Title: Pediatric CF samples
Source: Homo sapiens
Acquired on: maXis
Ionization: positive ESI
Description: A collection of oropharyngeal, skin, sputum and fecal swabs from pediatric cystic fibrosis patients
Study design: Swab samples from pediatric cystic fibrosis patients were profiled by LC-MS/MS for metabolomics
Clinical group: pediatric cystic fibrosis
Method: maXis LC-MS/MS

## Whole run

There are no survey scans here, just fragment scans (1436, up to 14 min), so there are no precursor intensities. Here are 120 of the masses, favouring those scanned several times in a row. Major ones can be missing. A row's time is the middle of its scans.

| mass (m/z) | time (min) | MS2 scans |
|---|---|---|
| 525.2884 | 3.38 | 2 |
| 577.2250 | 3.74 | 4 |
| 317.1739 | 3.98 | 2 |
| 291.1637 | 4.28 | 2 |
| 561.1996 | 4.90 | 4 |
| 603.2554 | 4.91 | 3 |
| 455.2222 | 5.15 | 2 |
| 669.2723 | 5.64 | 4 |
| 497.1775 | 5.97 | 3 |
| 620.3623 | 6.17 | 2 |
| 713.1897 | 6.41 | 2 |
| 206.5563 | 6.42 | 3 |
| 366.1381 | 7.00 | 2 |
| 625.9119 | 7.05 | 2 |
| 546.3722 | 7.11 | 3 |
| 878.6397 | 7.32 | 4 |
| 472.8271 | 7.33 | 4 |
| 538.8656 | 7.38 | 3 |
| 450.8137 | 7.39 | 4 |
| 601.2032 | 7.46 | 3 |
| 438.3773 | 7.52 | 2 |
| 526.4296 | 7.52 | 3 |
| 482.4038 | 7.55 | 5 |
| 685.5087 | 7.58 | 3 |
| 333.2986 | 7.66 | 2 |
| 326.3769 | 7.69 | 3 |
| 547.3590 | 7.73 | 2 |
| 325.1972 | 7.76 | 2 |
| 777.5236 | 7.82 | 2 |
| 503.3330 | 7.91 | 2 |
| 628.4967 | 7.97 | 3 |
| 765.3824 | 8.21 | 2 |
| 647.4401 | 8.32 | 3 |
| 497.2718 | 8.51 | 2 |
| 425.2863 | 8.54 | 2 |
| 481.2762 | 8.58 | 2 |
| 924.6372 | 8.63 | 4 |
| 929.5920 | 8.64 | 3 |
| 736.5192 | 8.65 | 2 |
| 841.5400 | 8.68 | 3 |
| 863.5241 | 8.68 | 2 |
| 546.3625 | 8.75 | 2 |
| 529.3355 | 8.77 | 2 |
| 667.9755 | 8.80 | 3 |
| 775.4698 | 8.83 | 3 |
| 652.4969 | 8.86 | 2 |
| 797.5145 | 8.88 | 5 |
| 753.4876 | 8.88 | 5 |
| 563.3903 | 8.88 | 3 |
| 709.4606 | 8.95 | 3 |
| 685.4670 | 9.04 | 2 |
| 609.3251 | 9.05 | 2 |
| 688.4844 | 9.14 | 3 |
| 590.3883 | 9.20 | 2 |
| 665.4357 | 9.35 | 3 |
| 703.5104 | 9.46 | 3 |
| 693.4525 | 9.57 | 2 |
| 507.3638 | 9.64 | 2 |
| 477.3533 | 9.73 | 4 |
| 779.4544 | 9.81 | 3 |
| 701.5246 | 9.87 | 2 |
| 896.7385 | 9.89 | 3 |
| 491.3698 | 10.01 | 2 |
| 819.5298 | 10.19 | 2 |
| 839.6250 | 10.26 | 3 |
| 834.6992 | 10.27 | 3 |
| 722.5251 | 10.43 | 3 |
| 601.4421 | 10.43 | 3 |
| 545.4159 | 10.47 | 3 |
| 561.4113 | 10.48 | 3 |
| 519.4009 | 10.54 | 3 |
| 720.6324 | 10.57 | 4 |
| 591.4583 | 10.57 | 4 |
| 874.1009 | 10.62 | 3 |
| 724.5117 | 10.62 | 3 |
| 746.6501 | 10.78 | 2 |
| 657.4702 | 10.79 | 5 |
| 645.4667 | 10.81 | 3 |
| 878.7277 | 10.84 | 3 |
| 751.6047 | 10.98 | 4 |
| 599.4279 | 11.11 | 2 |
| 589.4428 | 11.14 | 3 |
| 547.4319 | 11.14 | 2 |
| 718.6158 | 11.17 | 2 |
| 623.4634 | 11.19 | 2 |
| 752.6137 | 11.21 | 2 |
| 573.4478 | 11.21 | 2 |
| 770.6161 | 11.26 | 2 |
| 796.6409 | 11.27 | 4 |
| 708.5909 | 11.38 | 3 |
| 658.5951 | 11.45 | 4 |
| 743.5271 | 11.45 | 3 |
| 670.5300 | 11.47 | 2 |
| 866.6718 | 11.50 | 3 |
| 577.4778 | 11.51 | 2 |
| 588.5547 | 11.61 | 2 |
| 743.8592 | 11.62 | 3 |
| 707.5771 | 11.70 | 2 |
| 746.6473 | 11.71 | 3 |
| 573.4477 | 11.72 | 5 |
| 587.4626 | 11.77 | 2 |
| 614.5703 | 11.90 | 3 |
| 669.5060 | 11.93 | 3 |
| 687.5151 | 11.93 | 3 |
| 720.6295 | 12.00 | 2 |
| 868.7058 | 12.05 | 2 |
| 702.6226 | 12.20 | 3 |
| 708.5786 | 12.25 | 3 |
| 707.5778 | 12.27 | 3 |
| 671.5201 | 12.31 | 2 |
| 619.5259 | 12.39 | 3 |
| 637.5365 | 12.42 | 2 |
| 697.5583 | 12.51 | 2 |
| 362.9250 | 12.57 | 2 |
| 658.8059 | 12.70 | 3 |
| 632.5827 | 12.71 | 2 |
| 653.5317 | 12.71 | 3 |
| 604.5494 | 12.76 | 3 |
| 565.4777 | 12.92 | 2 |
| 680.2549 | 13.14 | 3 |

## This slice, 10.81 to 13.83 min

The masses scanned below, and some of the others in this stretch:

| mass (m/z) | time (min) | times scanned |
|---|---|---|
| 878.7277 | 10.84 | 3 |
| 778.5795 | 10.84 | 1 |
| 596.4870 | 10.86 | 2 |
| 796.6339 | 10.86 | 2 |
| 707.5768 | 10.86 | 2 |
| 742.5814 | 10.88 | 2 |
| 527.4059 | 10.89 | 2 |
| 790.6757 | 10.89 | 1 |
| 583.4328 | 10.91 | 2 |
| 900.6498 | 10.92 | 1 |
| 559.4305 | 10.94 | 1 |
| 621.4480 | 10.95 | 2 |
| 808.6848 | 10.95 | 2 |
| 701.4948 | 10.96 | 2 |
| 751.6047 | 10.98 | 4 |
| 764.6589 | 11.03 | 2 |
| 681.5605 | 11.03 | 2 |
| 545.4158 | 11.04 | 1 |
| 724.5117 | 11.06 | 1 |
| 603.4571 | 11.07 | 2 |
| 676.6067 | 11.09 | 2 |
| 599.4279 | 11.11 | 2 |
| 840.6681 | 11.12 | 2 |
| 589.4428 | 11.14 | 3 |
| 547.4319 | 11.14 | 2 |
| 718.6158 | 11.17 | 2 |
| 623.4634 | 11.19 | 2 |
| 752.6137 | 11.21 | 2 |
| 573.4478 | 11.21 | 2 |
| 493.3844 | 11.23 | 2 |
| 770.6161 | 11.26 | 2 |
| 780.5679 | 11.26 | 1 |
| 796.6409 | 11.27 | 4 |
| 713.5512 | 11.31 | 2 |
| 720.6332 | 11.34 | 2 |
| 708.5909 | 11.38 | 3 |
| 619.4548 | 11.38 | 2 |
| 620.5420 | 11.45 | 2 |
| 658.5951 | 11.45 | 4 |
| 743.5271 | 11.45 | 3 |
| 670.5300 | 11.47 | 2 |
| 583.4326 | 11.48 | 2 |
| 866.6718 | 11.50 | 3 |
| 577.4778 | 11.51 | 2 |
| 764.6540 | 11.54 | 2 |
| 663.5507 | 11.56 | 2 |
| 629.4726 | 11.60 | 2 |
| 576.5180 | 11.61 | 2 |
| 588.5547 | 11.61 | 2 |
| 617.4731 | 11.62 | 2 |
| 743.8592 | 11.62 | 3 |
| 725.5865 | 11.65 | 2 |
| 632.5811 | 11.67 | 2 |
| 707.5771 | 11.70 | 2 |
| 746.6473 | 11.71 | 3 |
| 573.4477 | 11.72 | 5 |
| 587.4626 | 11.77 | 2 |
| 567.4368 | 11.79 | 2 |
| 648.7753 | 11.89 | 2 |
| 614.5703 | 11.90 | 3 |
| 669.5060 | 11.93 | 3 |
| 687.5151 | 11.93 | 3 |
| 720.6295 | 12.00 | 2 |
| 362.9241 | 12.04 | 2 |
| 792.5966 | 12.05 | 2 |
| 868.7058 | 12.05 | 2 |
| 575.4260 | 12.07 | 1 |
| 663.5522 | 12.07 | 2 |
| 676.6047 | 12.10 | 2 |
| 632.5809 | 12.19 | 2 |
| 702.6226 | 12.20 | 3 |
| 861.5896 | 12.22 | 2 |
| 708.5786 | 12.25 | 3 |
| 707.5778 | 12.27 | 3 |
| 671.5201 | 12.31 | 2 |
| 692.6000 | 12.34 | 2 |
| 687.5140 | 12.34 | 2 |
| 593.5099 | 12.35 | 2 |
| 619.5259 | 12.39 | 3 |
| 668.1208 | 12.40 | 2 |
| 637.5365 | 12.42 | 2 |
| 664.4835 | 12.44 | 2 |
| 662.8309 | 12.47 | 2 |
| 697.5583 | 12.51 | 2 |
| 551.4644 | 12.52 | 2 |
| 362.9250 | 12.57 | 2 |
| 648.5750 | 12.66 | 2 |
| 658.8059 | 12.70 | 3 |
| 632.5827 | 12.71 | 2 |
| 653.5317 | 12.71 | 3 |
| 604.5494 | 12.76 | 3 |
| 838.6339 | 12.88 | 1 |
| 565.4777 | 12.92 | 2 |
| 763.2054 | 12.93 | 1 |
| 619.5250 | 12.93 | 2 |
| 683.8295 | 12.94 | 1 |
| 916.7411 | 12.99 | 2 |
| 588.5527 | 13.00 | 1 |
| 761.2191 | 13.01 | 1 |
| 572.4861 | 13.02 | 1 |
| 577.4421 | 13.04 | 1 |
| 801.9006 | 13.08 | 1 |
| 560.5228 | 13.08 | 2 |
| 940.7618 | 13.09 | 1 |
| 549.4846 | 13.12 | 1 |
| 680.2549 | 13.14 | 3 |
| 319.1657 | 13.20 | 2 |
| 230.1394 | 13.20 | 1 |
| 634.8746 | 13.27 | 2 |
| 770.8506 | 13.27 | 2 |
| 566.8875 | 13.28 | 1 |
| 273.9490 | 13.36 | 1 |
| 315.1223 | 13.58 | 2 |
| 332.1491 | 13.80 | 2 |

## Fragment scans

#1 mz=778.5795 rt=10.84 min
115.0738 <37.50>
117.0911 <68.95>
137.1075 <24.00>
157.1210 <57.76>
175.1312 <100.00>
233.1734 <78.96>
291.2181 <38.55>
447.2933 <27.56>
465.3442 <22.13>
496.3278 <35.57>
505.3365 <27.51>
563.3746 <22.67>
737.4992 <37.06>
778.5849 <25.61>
Fragments with one fitting formula: 137.1075 C8H13N2+, 117.0911 C6H13O2+.

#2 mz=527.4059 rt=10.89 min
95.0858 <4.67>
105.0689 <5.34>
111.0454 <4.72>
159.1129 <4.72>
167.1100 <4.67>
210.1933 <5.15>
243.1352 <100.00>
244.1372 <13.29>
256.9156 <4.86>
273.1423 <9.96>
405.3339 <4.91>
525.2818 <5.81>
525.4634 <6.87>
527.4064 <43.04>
Ion formula probably C32H56NaO4+. This ion alone may not settle the call. Estimated probability 0.61.
Peaks:
  95.0858 C7H11+
  105.0689 C8H9+
  243.1352 C14H20NaO2+
  527.4064 C32H56NaO4+ (precursor)

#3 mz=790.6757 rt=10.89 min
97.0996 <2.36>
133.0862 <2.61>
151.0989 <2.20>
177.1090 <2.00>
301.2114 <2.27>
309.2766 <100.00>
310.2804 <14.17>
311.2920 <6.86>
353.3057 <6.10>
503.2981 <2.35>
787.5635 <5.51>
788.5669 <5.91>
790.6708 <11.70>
Ion formula probably C45H92NO9+. Estimated probability 0.73.
Peaks:
  309.2766 C20H37O2+
  311.2920 C20H39O2+
  353.3057 C22H41O3+
  790.6708 C45H92NO9+ (precursor)
Ranked candidates for C45H88O9 [M+NH4]+:
  CCCCCCCCC=CCCCCCCCC(=O)OCCOCCOCCOCCOCCOCCOCCOCCCCCCCCCCCCC (in silico) 13%
  something else 87%

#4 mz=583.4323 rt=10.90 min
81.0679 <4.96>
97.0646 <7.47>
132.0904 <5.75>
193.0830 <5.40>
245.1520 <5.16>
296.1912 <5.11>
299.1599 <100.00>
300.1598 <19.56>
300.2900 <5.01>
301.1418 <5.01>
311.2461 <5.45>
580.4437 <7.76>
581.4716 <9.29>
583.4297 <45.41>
Ion formula probably C37H59O5+. This scan alone may not settle the call. Much of the strong signal is not assigned to this ion.

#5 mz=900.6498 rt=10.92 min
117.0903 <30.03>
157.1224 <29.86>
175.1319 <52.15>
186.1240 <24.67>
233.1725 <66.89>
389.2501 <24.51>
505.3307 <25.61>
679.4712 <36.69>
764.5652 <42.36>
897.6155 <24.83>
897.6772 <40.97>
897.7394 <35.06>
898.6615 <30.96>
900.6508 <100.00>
Fragments with one fitting formula: 157.1224 C9H17O2+.

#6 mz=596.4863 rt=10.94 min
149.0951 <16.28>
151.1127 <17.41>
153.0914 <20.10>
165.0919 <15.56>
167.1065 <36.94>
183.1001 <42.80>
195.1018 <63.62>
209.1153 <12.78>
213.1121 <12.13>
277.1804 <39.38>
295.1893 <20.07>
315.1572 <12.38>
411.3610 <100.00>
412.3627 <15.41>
Likely formula C35H62O6 ([M+NH4]+, ion C35H66NO6+). This scan alone may not settle the call. Estimated probability 0.87.
Peaks:
  149.0951 C10H13O+
  153.0914 C9H13O2+
  167.1065 C10H15O2+
  183.1001 C10H15O3+
  195.1018 C11H15O3+
  213.1121 C11H17O4+
  277.1804 C17H25O3+
  295.1893 C17H27O4+

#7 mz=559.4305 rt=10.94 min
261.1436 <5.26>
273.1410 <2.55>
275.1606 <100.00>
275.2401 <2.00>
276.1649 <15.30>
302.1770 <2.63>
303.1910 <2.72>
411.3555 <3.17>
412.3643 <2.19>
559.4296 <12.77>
Ion formula probably C33H60NaO5+. This scan alone may not settle the call. Estimated probability 0.76.
Peaks:
  275.1606 C15H24NaO3+
  559.4296 C33H60NaO5+ (precursor)

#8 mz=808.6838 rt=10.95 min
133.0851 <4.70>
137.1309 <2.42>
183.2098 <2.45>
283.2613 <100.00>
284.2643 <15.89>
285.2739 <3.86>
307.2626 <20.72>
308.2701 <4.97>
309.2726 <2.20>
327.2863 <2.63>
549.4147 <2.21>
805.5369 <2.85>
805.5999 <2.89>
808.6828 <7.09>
Ion formula probably C45H94NO10+. Estimated probability 0.59.
Peaks:
  283.2613 C18H35O2+
  307.2626 C20H35O2+
  808.6828 C45H94NO10+ (precursor)
Ranked candidates for C45H90O10 [M+NH4]+:
  CCCCCCCCCCCCCCCC(=O)OCCOCCOCCOCCOCCOCCOCCOCCOCCCCCCCCCCCCC 48%
  something else 52%

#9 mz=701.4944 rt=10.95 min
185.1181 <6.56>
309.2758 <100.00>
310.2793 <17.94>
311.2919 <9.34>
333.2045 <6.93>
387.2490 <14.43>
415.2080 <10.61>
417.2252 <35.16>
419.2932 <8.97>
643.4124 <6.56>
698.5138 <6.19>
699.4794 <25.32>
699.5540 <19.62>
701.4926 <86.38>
Ion formula probably C42H69O8+. This scan alone may not settle the call.

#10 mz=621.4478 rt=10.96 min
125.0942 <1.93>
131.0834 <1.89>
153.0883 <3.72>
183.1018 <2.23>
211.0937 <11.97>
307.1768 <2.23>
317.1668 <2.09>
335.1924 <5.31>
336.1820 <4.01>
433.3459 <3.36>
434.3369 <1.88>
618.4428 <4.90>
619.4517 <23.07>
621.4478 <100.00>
Ion formula probably C38H62NaO5+. This ion alone may not settle the call.

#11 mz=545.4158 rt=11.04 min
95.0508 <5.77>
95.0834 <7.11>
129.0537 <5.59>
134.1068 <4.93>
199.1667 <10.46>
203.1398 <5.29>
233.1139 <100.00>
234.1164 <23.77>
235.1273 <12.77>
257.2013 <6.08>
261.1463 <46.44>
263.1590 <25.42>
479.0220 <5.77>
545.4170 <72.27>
Likely formula C32H58O5 ([M+Na]+, ion C32H58NaO5+). This scan alone may not settle the call. Estimated probability 0.82.
Peaks:
  129.0537 C6H9O3+
  203.1398 C12H20NaO+
  233.1139 C12H18NaO3+
  261.1463 C14H22NaO3+
  545.4170 C32H58NaO5+ (precursor)

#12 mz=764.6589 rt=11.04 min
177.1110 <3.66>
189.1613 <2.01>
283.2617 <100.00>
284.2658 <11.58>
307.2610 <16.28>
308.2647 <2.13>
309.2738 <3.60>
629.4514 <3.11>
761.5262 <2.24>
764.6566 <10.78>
Ion formula probably C43H90NO9+. Estimated probability 0.66.
Peaks:
  283.2617 C18H35O2+
  307.2610 C20H35O2+
  764.6566 C43H90NO9+ (precursor)
Ranked candidates for C43H86O9 [M+NH4]+:
  CCCCCCCCCCCCCCCC(=O)OCCOCCOCCOCCOCCOCCOCCOCCCCCCCCCCCCC 48%
  something else 52%

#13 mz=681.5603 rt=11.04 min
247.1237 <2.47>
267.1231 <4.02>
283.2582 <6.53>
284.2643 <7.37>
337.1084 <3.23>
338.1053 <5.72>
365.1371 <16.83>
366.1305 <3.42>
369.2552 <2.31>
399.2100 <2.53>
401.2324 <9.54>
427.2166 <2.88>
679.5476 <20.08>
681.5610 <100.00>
Unassigned.

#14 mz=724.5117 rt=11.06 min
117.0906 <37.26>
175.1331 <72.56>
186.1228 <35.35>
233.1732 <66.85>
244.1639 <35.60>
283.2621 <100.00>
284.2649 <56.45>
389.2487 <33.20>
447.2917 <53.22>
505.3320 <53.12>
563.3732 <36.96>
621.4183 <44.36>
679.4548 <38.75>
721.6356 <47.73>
Precursor loses C2H7N to 679.4548. Fragments with one fitting formula: 117.0906 C6H13O2+.

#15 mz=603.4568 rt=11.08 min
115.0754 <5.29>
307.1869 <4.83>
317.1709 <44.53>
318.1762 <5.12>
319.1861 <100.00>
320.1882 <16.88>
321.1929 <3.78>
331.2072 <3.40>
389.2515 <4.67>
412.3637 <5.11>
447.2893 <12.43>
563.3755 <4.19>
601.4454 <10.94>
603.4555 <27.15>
Ion formula probably C35H64NaO6+. Estimated probability 0.60.
Peaks:
  115.0754 C6H11O2+
  307.1869 C16H28NaO4+
  317.1709 C17H26NaO4+
  319.1861 C17H28NaO4+
  603.4555 C35H64NaO6+ (precursor)
Ranked candidates for C35H64O6 [M+Na]+:
  Giganin, CCCCCCCCCCCCCCC(O)C(O)CCC=CCCC(O)CCCCCC(O)CC1=CC(C)OC1=O 10%
  Murisolin, CCCCCCCCCCCCC(O)C1CCC(C(O)CCCCCCCCCCC(O)CC2=CC(C)OC2=O)O1 5%
  CCCCCCCCCCCCCCC(O)C1CC(O)C(CCCCCCCCCC(O)CC2=CC(C)OC2=O)O1 4%
  Corossoline, CCCCCCCCCCCCC(O)C1CCC(C(O)CCCCC(O)CCCCCCCC2=CC(C)OC2=O)O1 4%
  Longifolicin, CCCCCCCCCCCCCCC(O)C1CCC(C(O)CCC(O)CCCCCCCC2=CC(C)OC2=O)O1 3%
  something else 74%

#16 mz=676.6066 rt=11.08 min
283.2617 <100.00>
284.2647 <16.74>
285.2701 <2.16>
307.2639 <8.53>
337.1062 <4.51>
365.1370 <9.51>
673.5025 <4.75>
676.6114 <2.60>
[M+NH4]+ of C39H78O7; probably CCCCCCCCCCCCCCCC(=O)OCCOCCOCCOCCOCCOCCCCCCCCCCCCC or a near isomer. Estimated probability 0.71.
Peaks:
  283.2617 C18H35O2+
  676.6114 C39H82NO7+ (precursor)

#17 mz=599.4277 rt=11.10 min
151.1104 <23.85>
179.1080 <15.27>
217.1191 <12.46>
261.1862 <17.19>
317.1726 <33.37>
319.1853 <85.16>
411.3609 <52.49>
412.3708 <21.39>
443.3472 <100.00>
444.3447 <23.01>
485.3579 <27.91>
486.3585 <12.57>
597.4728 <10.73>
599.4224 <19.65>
Ion formula probably C37H59O6+. This scan alone may not settle the call.

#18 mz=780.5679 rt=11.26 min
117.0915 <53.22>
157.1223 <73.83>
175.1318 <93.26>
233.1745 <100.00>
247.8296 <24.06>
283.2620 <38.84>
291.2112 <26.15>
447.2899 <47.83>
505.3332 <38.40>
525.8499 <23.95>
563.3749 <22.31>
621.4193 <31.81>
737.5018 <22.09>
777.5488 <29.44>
Fragments with one fitting formula: 157.1223 C9H17O2+, 117.0915 C6H13O2+.

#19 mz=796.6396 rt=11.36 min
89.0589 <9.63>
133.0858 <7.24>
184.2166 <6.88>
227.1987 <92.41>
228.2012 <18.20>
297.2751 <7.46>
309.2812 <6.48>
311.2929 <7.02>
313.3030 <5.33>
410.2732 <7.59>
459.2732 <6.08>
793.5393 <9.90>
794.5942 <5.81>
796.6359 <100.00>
Fragments with one fitting formula: 133.0858 C6H13O3+, 89.0589 C4H9O2+.

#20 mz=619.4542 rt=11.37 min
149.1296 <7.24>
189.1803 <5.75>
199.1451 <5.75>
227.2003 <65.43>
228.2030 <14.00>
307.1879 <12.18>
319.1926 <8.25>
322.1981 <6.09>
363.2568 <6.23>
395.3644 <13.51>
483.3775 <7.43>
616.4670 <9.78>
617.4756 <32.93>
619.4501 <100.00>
Not annotated.

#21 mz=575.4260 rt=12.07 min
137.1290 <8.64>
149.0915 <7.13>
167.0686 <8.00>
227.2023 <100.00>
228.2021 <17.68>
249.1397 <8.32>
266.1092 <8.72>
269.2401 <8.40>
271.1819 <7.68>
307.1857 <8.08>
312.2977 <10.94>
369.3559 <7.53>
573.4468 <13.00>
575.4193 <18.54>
Fragments with one fitting formula: 149.0915 C5H13N2O3+.

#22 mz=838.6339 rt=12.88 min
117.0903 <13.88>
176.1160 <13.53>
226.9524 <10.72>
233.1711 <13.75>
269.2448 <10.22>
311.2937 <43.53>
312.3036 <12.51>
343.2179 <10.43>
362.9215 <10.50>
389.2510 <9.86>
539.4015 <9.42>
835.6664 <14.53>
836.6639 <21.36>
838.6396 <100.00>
Ion formula probably C46H89NNaO10+. This ion alone may not settle the call.

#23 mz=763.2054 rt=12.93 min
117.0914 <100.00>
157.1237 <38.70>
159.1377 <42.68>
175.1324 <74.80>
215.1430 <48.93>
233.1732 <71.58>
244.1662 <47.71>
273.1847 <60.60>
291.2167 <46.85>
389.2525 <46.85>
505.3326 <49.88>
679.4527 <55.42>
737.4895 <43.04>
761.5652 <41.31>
Fragments with one fitting formula: 159.1377 C9H19O2+, 117.0914 C6H13O2+.

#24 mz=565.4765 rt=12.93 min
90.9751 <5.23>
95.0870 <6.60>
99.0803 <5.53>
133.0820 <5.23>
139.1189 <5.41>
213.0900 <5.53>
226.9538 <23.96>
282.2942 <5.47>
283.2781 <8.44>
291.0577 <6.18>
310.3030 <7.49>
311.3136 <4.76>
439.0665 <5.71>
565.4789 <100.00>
Ion formula probably C33H66NaO5+. This ion alone may not settle the call.

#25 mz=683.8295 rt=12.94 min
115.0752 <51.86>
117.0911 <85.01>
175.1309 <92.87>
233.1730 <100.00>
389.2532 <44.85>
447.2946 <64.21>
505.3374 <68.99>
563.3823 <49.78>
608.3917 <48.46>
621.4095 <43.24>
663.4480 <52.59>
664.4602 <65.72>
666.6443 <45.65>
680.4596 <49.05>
Fragments with one fitting formula: 117.0911 C6H13O2+, 115.0752 C6H11O2+.

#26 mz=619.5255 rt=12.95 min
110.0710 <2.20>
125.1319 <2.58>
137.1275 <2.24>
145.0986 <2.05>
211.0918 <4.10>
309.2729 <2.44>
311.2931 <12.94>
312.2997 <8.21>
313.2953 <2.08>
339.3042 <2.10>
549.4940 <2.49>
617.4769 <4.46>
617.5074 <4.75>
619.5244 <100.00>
Ion formula probably C39H71O5+. This scan alone may not settle the call.

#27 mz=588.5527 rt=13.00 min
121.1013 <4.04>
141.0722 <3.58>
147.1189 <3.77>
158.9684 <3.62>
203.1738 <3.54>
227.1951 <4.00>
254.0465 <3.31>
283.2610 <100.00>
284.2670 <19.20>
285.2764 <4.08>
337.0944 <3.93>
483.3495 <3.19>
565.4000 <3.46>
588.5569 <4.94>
Likely formula C35H70O5 ([M+NH4]+, ion C35H74NO5+). Estimated probability 0.84.
Peaks:
  121.1013 C9H13+
  283.2610 C18H35O2+
  588.5569 C35H74NO5+ (precursor)
Ranked candidates for C35H70O5 [M+NH4]+:
  2-[2-(2-tridecoxyethoxy)ethoxy]ethyl hexadecanoate, CCCCCCCCCCCCCCCC(=O)OCCOCCOCCOCCCCCCCCCCCCC 52%
  something else 48%

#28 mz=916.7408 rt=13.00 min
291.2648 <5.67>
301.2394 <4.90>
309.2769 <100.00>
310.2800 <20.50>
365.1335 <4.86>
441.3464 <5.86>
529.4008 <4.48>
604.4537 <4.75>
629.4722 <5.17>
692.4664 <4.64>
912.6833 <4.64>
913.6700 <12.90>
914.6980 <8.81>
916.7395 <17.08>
Ion formula probably C59H98NO6+. This scan alone may not settle the call. Estimated probability 0.71.
Peaks:
  309.2769 C20H37O2+
  529.4008 C37H53O2+
  604.4537 C36H62NO6+
  916.7395 C59H98NO6+ (precursor)

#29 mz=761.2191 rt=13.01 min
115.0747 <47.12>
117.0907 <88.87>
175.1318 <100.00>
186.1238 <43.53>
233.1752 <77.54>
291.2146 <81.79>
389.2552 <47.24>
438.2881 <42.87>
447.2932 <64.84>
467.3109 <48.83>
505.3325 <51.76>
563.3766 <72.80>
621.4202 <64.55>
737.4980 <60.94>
Fragments with one fitting formula: 117.0907 C6H13O2+.

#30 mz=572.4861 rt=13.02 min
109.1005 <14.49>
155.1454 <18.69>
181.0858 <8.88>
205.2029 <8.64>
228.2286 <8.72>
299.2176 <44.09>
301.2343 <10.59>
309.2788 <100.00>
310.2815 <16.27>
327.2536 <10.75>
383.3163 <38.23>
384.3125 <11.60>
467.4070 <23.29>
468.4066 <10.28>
[M+NH4]+ of TG 30:0, C33H62O6 (rule-based lipid annotation). Only the total of carbons and double bonds is known.
Peaks:
  109.1005 C8H13+
  181.0858 C10H13O3+
  309.2788 C20H37O2+
  327.2536 C19H35O4+
  383.3163 C23H43O4+
  467.4070 C29H55O4+

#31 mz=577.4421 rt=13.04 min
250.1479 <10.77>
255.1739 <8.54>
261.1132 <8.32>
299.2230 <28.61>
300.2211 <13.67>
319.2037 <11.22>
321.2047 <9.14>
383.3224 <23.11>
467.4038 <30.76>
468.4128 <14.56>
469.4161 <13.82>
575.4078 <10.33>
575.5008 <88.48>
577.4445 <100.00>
Comes out with scan 30, and together they fit one molecule, C33H62O6, as [M+NH4]+ there and [M+Na]+ here. That would make the ion C33H62NaO6+.

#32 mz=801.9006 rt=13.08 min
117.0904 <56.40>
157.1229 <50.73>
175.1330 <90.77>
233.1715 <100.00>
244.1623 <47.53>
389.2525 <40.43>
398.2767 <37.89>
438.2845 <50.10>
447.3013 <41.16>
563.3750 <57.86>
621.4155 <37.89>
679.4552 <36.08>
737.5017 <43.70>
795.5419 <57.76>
Not annotated.

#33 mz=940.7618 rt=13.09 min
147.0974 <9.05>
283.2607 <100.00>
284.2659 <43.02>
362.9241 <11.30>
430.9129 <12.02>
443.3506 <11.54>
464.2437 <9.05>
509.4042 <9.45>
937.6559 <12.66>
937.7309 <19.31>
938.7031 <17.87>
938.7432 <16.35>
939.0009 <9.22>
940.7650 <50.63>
Unknown.

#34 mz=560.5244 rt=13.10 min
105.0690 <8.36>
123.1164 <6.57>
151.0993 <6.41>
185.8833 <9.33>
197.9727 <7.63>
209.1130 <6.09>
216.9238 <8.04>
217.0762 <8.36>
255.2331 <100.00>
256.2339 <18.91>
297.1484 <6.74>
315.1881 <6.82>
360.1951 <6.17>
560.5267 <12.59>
Ion formula C33H70NO5+; adduct and structure open. This scan alone may not settle the call.

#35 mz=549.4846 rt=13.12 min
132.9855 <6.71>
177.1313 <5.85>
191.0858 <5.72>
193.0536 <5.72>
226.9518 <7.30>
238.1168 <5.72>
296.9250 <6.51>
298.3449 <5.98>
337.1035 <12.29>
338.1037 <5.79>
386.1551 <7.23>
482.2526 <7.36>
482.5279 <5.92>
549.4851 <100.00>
Ion formula probably C33H66NaO4+. This ion alone may not settle the call.

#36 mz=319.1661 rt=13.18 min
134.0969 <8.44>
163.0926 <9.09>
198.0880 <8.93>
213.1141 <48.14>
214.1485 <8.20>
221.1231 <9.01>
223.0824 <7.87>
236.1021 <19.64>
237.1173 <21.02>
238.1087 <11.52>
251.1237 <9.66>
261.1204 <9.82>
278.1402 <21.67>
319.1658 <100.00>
Tentative formulas, best first: C14H27N2O4S+, score 0.09.

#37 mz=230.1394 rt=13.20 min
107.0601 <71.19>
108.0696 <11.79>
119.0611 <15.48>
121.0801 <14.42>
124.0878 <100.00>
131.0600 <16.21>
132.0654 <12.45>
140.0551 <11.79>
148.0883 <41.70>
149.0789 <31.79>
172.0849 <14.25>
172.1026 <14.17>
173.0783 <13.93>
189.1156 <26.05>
Ion formula C12H16N5+; adduct and structure open. This scan alone may not settle the call.

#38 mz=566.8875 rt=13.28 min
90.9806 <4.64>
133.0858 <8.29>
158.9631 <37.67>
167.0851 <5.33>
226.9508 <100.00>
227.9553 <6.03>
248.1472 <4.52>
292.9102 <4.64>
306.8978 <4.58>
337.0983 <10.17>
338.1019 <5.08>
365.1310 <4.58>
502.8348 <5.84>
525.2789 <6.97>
Reads as salt cluster ion. Estimated probability 0.86.

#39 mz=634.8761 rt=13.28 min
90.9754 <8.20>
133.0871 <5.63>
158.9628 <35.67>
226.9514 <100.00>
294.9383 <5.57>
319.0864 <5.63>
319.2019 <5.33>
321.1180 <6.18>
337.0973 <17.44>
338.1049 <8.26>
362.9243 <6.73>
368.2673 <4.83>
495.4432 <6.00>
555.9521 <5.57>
Reads as salt cluster ion. This scan alone may not settle the call. Estimated probability 0.78.

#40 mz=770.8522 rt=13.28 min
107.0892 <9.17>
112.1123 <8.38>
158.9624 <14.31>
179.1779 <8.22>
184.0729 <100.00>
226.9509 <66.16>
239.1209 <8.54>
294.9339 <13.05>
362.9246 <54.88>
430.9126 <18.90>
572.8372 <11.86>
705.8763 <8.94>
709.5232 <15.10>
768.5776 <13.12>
Reads as salt cluster ion. This scan alone may not settle the call. Estimated probability 0.87.

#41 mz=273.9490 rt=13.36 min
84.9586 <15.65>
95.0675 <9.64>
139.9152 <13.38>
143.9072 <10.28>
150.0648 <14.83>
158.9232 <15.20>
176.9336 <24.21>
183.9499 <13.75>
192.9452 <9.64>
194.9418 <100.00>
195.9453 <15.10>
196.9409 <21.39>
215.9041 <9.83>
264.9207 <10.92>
Reads as inorganic or metal-containing ion. Estimated probability 0.65.

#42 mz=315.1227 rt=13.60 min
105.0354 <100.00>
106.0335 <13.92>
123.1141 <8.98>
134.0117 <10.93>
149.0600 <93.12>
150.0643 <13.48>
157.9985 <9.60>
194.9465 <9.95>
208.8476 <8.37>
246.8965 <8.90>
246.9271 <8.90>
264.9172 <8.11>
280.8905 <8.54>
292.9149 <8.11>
Ion formula C18H19O5+; adduct and structure open. Much of the strong signal is not assigned to this ion.

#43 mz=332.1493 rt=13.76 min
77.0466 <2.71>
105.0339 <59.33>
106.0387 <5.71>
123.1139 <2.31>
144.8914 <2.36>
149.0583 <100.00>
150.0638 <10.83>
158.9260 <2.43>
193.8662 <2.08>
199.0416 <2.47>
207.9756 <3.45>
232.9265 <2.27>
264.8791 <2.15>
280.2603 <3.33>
[M+NH4]+ of C18H18O5: Diethylene glycol dibenzoate, O=C(OCCOCCOC(=O)c1ccccc1)c1ccccc1. Estimated probability 0.91. Likely class: Benzene and substituted derivatives. This scan alone may not settle the call.
Peaks:
  105.0339 C7H5O+ benzoyl
  149.0583 C9H9O2+ (*CCOC(=O)c1ccccc1)
Ranked candidates for C18H18O5 [M+NH4]+:
  Diethylene glycol dibenzoate, O=C(OCCOCCOC(=O)c1ccccc1)c1ccccc1 91%
  something else 9%

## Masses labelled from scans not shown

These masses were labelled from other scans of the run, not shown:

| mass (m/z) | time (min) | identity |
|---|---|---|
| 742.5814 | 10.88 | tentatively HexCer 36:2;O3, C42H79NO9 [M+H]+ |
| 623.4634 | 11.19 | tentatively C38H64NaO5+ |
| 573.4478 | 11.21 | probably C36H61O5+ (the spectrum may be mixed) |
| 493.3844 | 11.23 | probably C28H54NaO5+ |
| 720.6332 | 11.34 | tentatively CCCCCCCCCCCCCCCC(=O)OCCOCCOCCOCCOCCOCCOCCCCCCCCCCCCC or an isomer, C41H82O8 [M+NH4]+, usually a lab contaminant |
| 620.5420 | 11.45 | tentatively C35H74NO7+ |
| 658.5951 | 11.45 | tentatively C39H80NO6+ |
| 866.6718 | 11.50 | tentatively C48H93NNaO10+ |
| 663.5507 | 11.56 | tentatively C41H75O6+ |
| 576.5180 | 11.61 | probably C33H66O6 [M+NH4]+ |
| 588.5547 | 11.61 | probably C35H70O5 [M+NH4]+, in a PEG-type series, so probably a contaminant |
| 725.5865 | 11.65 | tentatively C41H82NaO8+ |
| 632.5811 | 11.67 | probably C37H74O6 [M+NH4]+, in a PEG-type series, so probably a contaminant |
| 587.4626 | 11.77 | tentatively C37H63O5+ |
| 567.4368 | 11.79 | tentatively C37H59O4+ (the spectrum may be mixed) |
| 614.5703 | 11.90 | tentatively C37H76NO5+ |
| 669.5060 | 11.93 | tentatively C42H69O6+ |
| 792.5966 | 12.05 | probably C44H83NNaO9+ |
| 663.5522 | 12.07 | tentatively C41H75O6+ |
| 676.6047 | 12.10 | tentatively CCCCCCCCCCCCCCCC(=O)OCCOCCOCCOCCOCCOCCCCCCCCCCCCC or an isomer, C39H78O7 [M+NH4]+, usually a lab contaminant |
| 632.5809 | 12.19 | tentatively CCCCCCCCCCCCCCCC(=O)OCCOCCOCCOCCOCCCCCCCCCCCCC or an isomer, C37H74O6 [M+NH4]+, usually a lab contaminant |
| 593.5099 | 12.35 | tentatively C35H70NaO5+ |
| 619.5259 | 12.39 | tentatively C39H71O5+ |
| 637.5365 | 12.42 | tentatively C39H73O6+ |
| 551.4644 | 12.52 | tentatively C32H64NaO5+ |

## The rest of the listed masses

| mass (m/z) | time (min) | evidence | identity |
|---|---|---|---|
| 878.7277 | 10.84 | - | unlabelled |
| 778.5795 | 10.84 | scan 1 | unlabelled |
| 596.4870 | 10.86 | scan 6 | probably C35H62O6 [M+NH4]+ |
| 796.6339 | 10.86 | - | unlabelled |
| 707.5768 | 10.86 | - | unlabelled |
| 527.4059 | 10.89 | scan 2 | tentatively C32H56NaO4+ |
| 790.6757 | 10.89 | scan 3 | tentatively C45H92NO9+ |
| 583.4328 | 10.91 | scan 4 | tentatively C37H59O5+ (the spectrum may be mixed) |
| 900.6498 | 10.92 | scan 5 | unlabelled |
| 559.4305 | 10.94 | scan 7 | tentatively C33H60NaO5+ |
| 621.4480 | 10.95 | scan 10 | tentatively C38H62NaO5+ |
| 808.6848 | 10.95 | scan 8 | tentatively C45H94NO10+, in a PEG-type series, so probably a contaminant |
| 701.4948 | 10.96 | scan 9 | tentatively C42H69O8+ |
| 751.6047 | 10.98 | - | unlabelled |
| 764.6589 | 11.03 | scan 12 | tentatively C43H90NO9+, in a PEG-type series, so probably a contaminant |
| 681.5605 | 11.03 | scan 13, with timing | probably [M+Na]+ of the molecule that gives 676.6067 (C39H78O7), usually a lab contaminant |
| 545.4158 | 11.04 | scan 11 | probably C32H58O5 [M+Na]+ |
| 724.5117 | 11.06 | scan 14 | unlabelled |
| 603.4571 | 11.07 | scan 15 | tentatively C35H64NaO6+ |
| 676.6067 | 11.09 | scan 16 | likely CCCCCCCCCCCCCCCC(=O)OCCOCCOCCOCCOCCOCCCCCCCCCCCCC or an isomer, C39H78O7 [M+NH4]+, usually a lab contaminant |
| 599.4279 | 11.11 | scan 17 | tentatively C37H59O6+ |
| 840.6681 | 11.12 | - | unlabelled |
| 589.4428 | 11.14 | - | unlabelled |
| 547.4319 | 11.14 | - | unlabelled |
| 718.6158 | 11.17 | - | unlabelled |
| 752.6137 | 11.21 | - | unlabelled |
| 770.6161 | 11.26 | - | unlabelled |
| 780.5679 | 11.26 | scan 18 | unlabelled |
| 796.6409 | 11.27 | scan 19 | unlabelled |
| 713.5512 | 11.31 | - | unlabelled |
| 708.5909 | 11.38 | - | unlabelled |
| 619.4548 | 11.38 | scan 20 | unlabelled |
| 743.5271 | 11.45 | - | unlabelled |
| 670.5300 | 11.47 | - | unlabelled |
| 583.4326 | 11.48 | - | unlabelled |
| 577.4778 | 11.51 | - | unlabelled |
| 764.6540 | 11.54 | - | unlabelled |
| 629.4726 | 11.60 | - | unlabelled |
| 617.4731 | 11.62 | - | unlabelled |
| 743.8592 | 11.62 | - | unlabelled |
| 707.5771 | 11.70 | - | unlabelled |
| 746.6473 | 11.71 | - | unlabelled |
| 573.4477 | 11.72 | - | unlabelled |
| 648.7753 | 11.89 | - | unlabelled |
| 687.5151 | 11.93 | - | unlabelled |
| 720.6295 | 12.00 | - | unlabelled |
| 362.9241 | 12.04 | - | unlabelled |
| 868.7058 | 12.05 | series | probably an ethoxylated polymer, in a series 44.026 Da apart in neutral mass |
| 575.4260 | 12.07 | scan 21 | unlabelled |
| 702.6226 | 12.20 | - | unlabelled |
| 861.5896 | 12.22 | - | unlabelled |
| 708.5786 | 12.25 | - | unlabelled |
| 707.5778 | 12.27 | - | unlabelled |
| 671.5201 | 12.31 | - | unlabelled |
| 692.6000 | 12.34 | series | probably an ethoxylated polymer, in a series 44.026 Da apart in neutral mass |
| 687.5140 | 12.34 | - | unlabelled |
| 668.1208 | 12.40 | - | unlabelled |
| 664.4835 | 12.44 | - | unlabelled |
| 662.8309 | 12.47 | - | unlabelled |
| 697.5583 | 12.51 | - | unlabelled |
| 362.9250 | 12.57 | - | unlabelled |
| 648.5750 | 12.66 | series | probably an ethoxylated polymer, in a series 44.026 Da apart in neutral mass |
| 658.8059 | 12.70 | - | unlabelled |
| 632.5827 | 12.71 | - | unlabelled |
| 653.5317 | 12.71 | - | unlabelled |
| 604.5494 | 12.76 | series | probably an ethoxylated polymer, in a series 44.026 Da apart in neutral mass |
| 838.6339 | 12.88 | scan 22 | tentatively C46H89NNaO10+ |
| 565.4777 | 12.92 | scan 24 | tentatively C33H66NaO5+ |
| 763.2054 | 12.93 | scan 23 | unlabelled |
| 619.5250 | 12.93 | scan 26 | tentatively C39H71O5+ |
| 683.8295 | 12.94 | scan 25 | unlabelled |
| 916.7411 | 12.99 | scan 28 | tentatively C59H98NO6+ |
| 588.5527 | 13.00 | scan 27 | probably C35H70O5 [M+NH4]+ |
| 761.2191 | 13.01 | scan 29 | unlabelled |
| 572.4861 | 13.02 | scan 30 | TG 30:0, C33H62O6 [M+NH4]+ |
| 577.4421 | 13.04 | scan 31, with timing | probably [M+Na]+ of the molecule that gives 572.4861 (TG 30:0) |
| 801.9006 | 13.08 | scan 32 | unlabelled |
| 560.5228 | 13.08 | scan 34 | probably C33H70NO5+, in a PEG-type series, so probably a contaminant |
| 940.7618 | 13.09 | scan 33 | unlabelled |
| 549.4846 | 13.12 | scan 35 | tentatively C33H66NaO4+ |
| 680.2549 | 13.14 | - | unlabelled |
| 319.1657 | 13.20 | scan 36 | unlabelled |
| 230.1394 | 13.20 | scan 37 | probably C12H16N5+ |
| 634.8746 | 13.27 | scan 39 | probably a salt cluster ion |
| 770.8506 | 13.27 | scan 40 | probably a salt cluster ion |
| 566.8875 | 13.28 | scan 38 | probably a salt cluster ion |
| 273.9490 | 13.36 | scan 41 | probably an inorganic or metal-containing ion |
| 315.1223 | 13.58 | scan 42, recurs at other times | probably C18H19O5+ (the spectrum may be mixed) (perhaps background, or a peak's tail) |
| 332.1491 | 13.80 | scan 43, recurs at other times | likely Diethylene glycol dibenzoate, C18H18O5 [M+NH4]+, usually a lab contaminant (perhaps background, or a peak's tail) |

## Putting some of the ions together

- At 11.09 min, 2 masses probably come from one molecule, likely CCCCCCCCCCCCCCCC(=O)OCCOCCOCCOCCOCCOCCCCCCCCCCCCC or an isomer (C39H78O7), usually a lab contaminant: 676.6067 [M+NH4]+ and 681.5605 [M+Na]+.
- At 13.02 min, 2 masses probably come from one molecule, TG 30:0 (C33H62O6): 572.4861 [M+NH4]+ and 577.4421 [M+Na]+.